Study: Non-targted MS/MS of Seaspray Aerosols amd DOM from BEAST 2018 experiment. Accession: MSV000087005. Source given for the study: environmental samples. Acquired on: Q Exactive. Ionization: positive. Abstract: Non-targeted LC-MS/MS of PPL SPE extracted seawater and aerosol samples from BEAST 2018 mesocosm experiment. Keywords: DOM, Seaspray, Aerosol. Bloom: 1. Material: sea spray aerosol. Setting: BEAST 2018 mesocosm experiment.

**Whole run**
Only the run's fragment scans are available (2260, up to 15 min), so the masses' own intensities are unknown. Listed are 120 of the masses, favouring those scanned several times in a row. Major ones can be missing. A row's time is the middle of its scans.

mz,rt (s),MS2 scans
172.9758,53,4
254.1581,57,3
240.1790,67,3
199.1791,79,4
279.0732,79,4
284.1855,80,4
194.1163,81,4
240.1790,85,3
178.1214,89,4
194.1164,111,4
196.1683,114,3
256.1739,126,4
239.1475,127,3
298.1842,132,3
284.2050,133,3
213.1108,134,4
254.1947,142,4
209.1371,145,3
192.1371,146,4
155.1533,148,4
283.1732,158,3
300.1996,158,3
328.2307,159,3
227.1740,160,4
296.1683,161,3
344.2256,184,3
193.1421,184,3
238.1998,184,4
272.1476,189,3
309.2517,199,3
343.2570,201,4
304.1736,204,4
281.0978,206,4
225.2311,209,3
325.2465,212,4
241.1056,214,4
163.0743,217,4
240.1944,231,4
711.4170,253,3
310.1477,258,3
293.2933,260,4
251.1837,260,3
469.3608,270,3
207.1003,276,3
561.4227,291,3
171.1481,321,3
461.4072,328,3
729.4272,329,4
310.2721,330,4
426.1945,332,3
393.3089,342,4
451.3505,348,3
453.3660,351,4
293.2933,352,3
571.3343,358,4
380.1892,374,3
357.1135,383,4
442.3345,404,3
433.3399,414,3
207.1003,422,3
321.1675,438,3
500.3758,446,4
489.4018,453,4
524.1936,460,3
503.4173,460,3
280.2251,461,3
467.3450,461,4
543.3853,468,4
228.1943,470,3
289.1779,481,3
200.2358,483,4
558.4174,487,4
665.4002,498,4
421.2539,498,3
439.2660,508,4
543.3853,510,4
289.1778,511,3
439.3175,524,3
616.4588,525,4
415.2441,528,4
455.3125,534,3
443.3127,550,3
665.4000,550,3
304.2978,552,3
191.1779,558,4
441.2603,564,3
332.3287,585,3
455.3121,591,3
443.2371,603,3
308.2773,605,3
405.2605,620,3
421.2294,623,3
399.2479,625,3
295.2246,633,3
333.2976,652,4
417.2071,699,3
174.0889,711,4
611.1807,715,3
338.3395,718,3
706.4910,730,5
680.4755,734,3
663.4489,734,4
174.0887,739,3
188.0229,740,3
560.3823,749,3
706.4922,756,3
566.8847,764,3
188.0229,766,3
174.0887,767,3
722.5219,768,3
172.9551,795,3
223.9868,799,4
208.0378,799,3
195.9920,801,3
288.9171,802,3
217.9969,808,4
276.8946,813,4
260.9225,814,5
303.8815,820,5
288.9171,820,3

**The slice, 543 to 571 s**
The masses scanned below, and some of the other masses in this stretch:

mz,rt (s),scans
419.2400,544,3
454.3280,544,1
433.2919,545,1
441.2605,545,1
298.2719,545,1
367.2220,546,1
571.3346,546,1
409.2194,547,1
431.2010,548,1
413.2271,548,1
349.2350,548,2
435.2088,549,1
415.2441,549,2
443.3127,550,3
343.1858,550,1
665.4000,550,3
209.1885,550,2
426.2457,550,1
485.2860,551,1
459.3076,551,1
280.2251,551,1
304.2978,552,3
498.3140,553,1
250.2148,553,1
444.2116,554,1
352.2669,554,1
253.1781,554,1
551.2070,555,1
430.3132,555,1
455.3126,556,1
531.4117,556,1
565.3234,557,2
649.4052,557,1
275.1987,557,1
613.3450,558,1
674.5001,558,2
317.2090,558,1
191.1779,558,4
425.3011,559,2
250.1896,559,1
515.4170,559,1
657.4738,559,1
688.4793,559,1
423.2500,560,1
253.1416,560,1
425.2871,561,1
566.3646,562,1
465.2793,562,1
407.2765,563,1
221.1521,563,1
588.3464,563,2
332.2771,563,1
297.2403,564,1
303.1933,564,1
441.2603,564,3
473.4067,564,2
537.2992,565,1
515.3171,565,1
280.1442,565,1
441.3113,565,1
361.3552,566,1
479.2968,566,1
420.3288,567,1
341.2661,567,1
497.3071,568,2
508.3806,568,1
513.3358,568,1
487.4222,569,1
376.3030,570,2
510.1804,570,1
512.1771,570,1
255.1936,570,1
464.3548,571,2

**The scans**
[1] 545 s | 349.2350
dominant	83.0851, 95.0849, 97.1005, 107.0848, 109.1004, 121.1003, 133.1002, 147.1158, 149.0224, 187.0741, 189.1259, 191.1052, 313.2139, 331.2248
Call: Assigned ions: 191.1052 C12H15O2+, 189.1259 C13H17O+, 149.0224 C8H5O3+, 147.1158 C11H15+, 107.0848 C8H11+, 83.0851 C6H11+. Composition C21H33O4+; not identified further.

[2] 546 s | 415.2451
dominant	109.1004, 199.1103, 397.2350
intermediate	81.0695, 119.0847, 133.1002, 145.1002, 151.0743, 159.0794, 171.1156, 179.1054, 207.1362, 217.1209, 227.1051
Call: Peaks explained: 397.2350 C25H33O4+, 199.1103 C14H15O+, 109.1004 C8H13+. Composition C25H35O5+; not identified further.

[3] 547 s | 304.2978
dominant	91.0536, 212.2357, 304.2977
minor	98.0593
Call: Assigned ions: 212.2357 C14H30N+, 91.0536 C7H7+. Composition C21H38N+; not identified further. Likely class: Benzene and substituted derivatives.

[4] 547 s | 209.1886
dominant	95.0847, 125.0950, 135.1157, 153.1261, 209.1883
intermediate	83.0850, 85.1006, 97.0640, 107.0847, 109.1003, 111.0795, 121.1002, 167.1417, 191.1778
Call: Assigned ions: 153.1261 C10H17O+, 135.1157 C10H15+, 125.0950 C8H13O+, 107.0847 C8H11+, 95.0847 C7H11+, 83.0850 C6H11+. Composition C14H25O+; not identified further.

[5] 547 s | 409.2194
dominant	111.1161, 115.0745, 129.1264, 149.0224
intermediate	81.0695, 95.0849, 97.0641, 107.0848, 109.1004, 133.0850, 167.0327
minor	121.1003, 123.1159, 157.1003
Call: Assigned product ions: 149.0224 C8H5O3+, 115.0745 C6H11O2+. Likely formula C22H32O7 ([M+H]+, ion C22H33O7+).

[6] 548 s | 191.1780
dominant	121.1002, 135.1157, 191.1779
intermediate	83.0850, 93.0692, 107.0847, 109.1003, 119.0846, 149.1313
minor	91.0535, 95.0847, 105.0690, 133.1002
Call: Fragment formulas: 135.1157 C10H15+, 121.1002 C9H13+, 107.0847 C8H11+, 83.0850 C6H11+. Composition C14H23+; not identified further.

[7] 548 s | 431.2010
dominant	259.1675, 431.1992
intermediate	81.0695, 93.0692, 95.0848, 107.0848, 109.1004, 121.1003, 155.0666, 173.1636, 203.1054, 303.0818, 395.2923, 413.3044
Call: Elutes with scan 5, and together they fit one molecule, C22H32O7, as [M+H]+ there and [M+Na]+ here. So this ion is probably C22H32NaO7+.

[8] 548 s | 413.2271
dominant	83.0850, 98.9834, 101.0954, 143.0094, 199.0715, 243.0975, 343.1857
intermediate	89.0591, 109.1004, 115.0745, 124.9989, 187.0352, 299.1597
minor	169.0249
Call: Peaks explained: 343.1857 C14H32O7P+, 243.0975 C8H20O6P+, 143.0094 C2H8O5P+, 98.9834 H4O4P+. Likely formula C18H37O8P ([M+H]+, ion C18H38O8P+). Likely class: Organic phosphoric acids and derivatives.

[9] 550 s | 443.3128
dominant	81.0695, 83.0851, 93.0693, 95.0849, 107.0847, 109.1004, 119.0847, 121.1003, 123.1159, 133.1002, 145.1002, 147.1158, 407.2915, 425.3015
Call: Assigned product ions: 95.0849 C7H11+, 81.0695 C6H9+. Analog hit: Bufalin | CC12CCC(O)CC1CCC1C2CCC2(C)C(c3ccc(=O)oc3)CCC12O | [M+H]+ | delta +56.0626 | +C4H8. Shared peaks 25, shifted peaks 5. Formula C28H42O4, [M+H]+. The link is tentative.

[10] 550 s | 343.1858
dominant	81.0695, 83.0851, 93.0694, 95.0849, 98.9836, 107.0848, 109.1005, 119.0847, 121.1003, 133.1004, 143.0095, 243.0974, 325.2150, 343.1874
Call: Composition C19H28NaO4+; not identified further. Another ion of the same compound would help confirm this.

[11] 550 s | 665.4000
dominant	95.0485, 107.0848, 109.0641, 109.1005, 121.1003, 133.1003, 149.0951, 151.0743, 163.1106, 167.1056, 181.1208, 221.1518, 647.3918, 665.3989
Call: Peaks explained: 151.0743 C9H11O2+, 109.1005 C8H13+, 107.0848 C8H11+, 95.0485 C6H7O+. Formula only (level 4): C40H56O8, [M+H]+.

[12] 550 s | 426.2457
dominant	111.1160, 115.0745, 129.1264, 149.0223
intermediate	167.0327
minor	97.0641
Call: Elutes with scan 5, and together they fit one molecule, C22H32O7, as [M+H]+ there and [M+NH4]+ here. The ion is then C22H36NO7+.

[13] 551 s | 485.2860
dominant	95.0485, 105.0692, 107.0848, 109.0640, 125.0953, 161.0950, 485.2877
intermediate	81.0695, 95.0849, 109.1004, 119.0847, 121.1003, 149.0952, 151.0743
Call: Fragment formulas: 125.0953 C8H13O+, 109.0640 C7H9O+, 107.0848 C8H11+. Composition C29H41O6+; not identified further.

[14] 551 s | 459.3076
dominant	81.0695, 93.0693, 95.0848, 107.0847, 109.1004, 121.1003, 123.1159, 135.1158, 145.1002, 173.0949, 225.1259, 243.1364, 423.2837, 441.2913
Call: Peaks explained: 225.1259 C16H17O+, 145.1002 C11H13+, 109.1004 C8H13+, 107.0847 C8H11+, 95.0848 C7H11+, 81.0695 C6H9+. Composition C28H43O5+; not identified further.

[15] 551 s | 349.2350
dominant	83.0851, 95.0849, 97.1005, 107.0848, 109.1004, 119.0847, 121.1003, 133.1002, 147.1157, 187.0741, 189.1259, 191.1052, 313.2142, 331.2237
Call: Fragments: 191.1052 C12H15O2+, 187.0741 C12H11O2+, 147.1157 C11H15+, 83.0851 C6H11+. Composition C21H33O4+; not identified further.

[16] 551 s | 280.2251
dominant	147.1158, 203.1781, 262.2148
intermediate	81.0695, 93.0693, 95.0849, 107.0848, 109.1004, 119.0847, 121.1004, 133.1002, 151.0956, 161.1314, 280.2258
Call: Fragments: 262.2148 C17H28NO+, 203.1781 C15H23+, 147.1158 C11H15+, 95.0849 C7H11+. Composition C17H30NO2+; not identified further.

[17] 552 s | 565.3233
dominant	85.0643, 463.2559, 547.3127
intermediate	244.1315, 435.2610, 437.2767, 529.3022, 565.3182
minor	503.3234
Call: Composition C33H45N2O6+; not identified further.

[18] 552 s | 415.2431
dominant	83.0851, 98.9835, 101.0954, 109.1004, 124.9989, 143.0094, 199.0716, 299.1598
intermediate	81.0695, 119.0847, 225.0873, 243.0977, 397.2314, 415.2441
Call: Fragments: 199.0716 C6H16O5P+, 124.9989 C2H6O4P+, 101.0954 C6H13O+, 83.0851 C6H11+. [M+H]+ of C18H39O8P; probably bis(2-butoxyethyl) 2-(3-hydroxybutoxy)ethyl phosphate, CCCCOCCOP(=O)(OCCOCCCC)OCCOCCC(C)O or a near isomer. Likely class: Organic phosphoric acids and derivatives.

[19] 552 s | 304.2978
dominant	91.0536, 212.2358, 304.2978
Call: Fragments: 212.2358 C14H30N+, 91.0536 C7H7+. [M]+ of C21H38N: Benzododecinium, CCCCCCCCCCCC[N+](C)(C)Cc1ccccc1, or an isomer much like it. Likely class: Benzene and substituted derivatives.

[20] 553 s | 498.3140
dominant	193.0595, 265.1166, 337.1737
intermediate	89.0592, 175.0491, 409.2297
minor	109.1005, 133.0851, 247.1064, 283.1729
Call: Assigned ions: 409.2297 C21H33N2O6+, 337.1737 C17H25N2O5+, 283.1729 C12H27O7+, 265.1166 C13H17N2O4+, 193.0595 C9H9N2O3+, 175.0491 C9H7N2O2+. Best ion formula, uncertain: C25H44N3O7+.

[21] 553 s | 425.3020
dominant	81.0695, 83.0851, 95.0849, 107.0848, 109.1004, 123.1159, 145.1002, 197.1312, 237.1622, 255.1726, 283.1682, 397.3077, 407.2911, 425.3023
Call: Fragment formulas: 283.1682 C19H23O2+, 109.1004 C8H13+, 83.0851 C6H11+, 81.0695 C6H9+. Composition C28H41O3+; not identified further.

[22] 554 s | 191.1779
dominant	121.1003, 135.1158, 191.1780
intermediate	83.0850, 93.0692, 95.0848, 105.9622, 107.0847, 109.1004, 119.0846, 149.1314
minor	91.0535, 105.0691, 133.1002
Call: Assigned ions: 149.1314 C11H17+, 135.1158 C10H15+, 121.1003 C9H13+, 119.0846 C9H11+, 107.0847 C8H11+, 83.0850 C6H11+. Composition C14H23+; not identified further.

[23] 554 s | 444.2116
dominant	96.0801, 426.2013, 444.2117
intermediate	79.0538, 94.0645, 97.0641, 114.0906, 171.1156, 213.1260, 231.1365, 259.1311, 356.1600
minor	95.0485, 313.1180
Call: Losses from the precursor: H2O to 426.2013. Candidate ion formulas, none certain: C21H35NO7P+, score 0.82; C26H31NNaO4+, score 0.13. If right, neutral C21H34NO7P, [M+H]+. Assuming C21H35NO7P+: fragments: 426.2013 C21H33NO6P+, 114.0906 C6H12NO+, 97.0641 C6H9O+, 96.0801 C6H10N+. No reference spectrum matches.

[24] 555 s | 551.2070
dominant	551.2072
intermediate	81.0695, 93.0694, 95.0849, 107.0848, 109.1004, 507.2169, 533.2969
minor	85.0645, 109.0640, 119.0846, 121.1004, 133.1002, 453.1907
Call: Losses from the precursor: CO2 to 507.2169. Fragments with one fitting formula: 109.1004 C8H13+, 107.0848 C8H11+, 95.0849 C7H11+, 93.0694 C7H9+, 81.0695 C6H9+. Formula: undetermined. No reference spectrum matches.

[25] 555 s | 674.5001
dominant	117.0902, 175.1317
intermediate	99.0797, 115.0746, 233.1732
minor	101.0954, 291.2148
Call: Fragment formulas: 175.1317 C9H19O3+, 117.0902 C6H13O2+, 115.0746 C6H11O2+. [M+NH4]+ of C33H68O12, probably PPG (11), CC(O)COC(C)COC(C)COC(C)COC(C)COC(C)COC(C)COC(C)COC(C)COC(C)COC(C)CO. Likely class: Organooxygen compounds.
Chance of each structure for C33H68O12 [M+NH4]+:
  PPG (11), CC(O)COC(C)COC(C)COC(C)COC(C)COC(C)COC(C)COC(C)COC(C)COC(C)COC(C)CO, p=0.71
  something else, p=0.29

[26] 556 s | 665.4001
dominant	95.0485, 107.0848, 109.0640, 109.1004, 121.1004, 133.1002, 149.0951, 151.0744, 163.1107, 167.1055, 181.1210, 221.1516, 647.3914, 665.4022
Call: Fragments: 163.1107 C11H15O+, 151.0744 C9H11O2+, 109.1004 C8H13+, 107.0848 C8H11+. Ion C40H57O8+; neutral C40H56O8, RDBE 13; structure open.

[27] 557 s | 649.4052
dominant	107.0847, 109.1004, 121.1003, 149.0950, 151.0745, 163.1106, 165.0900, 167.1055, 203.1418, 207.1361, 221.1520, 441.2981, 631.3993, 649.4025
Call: Candidate ion formulas, none certain: C40H57O7+, score 0.79. If right, neutral C40H56O7, [M+H]+. Assuming C40H57O7+: fragment formulas: 441.2981 C28H41O4+, 221.1520 C14H21O2+. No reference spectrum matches.

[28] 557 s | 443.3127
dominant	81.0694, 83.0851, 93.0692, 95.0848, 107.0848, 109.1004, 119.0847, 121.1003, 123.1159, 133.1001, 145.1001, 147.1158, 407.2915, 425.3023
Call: Assigned ions: 425.3023 C28H41O3+, 123.1159 C9H15+, 121.1003 C9H13+, 109.1004 C8H13+, 95.0848 C7H11+, 81.0694 C6H9+. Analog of Bufalin (CC12CCC(O)CC1CCC1C2CCC2(C)C(c3ccc(=O)oc3)CCC12O); mass difference +56.0626, +C4H8. 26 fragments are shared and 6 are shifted. That gives C28H42O4 ([M+H]+). The formula is firmer than the structure.

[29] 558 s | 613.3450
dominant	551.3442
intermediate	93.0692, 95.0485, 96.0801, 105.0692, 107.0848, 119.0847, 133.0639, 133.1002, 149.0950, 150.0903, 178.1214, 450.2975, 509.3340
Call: Fragments with one fitting formula: 150.0903 C9H12NO+, 133.1002 C10H13+, 119.0847 C9H11+, 105.0692 C8H9+, 96.0801 C6H10N+. Candidate ion formulas, none certain: C34H49N2O8+, score 0.40. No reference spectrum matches.

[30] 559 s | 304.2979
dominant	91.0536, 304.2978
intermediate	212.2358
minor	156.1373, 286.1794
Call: Assigned ions: 212.2358 C14H30N+, 91.0536 C7H7+. Composition C21H38N+; not identified further. Likely class: Benzene and substituted derivatives.

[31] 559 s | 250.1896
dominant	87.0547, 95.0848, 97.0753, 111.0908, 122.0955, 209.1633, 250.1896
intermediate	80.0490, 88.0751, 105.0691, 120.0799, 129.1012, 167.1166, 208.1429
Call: Losses from the precursor: C3H6 to 208.1429. Candidate ion formulas, none certain: C14H24N3O+, score 0.78. If right, neutral C14H23N3O, [M+H]+. Assuming C14H24N3O+: fragments: 209.1633 C12H21N2O+, 122.0955 C8H12N+, 111.0908 C6H11N2+, 97.0753 C5H9N2+, 95.0848 C7H11+, 87.0547 C3H7N2O+. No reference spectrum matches.

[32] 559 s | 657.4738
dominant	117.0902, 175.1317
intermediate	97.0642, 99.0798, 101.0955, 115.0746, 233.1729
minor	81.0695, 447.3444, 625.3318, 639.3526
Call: Appears at about the same time as scan 25, and together they fit one molecule, C33H68O12, as [M+NH4]+ there and [M+H]+ here. Assigned ions: 175.1317 C9H19O3+, 117.0902 C6H13O2+. [M+H]+ of C33H68O12, probably PPG (11), CC(O)COC(C)COC(C)COC(C)COC(C)COC(C)COC(C)COC(C)COC(C)COC(C)COC(C)CO.
Chance of each structure for C33H68O12 [M+H]+:
  PPG (11), CC(O)COC(C)COC(C)COC(C)COC(C)COC(C)COC(C)COC(C)COC(C)COC(C)COC(C)CO, p=0.87
  something else, p=0.13

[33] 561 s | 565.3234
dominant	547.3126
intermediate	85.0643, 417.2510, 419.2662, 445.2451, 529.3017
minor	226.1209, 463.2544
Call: Assigned ions: 547.3126 C33H43N2O5+, 529.3017 C33H41N2O4+, 445.2451 C28H33N2O3+, 419.2662 C27H35N2O2+, 417.2510 C27H33N2O2+, 85.0643 C5H9O+. Composition C33H45N2O6+; not identified further.

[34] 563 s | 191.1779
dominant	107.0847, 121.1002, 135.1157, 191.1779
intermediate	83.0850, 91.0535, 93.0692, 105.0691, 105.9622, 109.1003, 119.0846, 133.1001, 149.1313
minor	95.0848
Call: Peaks explained: 135.1157 C10H15+, 107.0847 C8H11+. Composition C14H23+; not identified further. Possibly formed in the source.

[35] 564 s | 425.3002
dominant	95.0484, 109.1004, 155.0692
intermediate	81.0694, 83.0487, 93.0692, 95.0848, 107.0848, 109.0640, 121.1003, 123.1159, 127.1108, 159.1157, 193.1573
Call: Candidate ion formulas, none certain: C21H46O6P+, score 0.85; C26H42NaO3+, score 0.11. If right, neutral C21H45O6P, [M+H]+. Assuming C21H46O6P+: fragments: 155.0692 C8H11O3+, 109.1004 C8H13+, 95.0484 C6H7O+. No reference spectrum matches.

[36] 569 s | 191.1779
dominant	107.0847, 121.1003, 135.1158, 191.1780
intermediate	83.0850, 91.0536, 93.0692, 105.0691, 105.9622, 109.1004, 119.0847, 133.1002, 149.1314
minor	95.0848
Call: Assigned product ions: 135.1158 C10H15+, 121.1003 C9H13+, 107.0847 C8H11+. Composition C14H23+; not identified further.

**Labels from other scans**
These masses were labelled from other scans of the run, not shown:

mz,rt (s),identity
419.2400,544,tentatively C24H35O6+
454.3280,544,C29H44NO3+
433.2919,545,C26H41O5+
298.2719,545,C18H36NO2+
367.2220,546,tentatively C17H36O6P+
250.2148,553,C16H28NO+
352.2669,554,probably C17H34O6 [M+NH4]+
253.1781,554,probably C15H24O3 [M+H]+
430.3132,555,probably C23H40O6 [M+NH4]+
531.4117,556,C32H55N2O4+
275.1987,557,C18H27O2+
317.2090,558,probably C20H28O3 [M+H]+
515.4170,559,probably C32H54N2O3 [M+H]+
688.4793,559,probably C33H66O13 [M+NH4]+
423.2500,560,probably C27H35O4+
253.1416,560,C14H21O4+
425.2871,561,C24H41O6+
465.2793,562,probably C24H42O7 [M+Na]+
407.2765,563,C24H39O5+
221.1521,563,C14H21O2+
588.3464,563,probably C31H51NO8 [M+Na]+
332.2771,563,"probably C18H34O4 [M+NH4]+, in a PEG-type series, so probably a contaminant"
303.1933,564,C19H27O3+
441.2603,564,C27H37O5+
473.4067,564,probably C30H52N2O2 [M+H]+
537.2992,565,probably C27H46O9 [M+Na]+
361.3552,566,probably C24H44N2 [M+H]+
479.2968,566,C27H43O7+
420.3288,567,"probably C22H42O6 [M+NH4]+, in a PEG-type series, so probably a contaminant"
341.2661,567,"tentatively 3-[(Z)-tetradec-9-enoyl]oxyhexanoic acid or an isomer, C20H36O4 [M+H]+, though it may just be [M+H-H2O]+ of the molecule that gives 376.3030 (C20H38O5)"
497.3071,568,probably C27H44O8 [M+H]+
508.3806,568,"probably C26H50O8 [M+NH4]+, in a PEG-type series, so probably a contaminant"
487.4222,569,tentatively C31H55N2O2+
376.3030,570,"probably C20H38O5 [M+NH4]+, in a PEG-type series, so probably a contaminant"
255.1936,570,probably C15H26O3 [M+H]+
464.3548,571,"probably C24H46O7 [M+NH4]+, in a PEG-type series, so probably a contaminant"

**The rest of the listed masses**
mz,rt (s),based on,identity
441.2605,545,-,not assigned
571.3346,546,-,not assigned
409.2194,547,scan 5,probably C22H32O7 [M+H]+
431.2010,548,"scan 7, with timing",probably [M+Na]+ of the molecule that gives 409.2194 (C22H32O7)
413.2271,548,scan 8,probably C18H37O8P [M+H]+
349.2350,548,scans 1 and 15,C21H33O4+
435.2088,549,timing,probably [M+Na]+ of the molecule that gives 413.2271 (C18H37O8P)
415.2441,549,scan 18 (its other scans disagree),"likely bis(2-butoxyethyl) 2-(3-hydroxybutoxy)ethyl phosphate or an isomer, C18H39O8P [M+H]+, usually a lab contaminant"
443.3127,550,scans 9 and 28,probably C28H42O4 [M+H]+
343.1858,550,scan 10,probably C19H28NaO4+
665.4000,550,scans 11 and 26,probably C40H56O8 [M+H]+
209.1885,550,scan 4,C14H25O+
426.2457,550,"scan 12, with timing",probably [M+NH4]+ of the molecule that gives 409.2194 (C22H32O7)
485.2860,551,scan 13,C29H41O6+
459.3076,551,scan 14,C28H43O5+
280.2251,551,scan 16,C17H30NO2+
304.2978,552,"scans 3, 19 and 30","Benzododecinium or an isomer, C21H38N [M]+, usually a lab contaminant"
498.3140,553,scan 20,tentatively C25H44N3O7+
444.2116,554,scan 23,not assigned
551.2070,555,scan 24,not assigned
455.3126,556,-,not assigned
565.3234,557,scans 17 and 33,C33H45N2O6+
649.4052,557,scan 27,not assigned
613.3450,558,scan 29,not assigned
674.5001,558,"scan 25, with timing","probably [M+NH4]+ of the molecule that gives 657.4738 (likely PPG (11)), usually a lab contaminant"
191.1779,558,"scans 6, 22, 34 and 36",C14H23+
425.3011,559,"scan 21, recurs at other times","C28H41O3+ (perhaps background, or a peak's tail)"
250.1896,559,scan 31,not assigned
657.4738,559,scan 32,"likely PPG (11), C33H68O12 [M+H]+, usually a lab contaminant"
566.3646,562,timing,probably [M+H]+ of the molecule that gives 588.3464 (C31H51NO8)
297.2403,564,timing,"probably [M+H-H2O]+ of the molecule that gives 332.2771 (C18H34O4), in a PEG-type series, so probably a contaminant"
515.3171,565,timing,probably [M+H]+ of the molecule that gives 537.2992 (C27H46O9)
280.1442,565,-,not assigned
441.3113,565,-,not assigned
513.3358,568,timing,"probably [M+Na]+ of the molecule that gives 508.3806 (C26H50O8), in a PEG-type series, so probably a contaminant"
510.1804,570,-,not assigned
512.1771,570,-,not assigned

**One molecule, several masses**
- At 547 s, 3 masses probably come from one molecule, C22H32O7: 409.2194 [M+H]+, 431.2010 [M+Na]+ and 426.2457 [M+NH4]+.
- At 548 s, 2 masses probably come from one molecule, C18H37O8P: 413.2271 [M+H]+ and 435.2088 [M+Na]+.
- At 559 s, 2 masses probably come from one molecule, likely PPG (11) (C33H68O12), usually a lab contaminant: 657.4738 [M+H]+ and 674.5001 [M+NH4]+.
- At 563 s, 2 masses probably come from one molecule, C31H51NO8: 588.3464 [M+Na]+ and 566.3646 [M+H]+.
- At 563 s, 2 masses probably come from one molecule, C18H34O4, in a PEG-type series, so probably a contaminant: 332.2771 [M+NH4]+ and 297.2403 [M+H-H2O]+.
- At 565 s, 2 masses probably come from one molecule, C27H46O9: 537.2992 [M+Na]+ and 515.3171 [M+H]+.
- At 568 s, 2 masses probably come from one molecule, C26H50O8, in a PEG-type series, so probably a contaminant: 508.3806 [M+NH4]+ and 513.3358 [M+Na]+.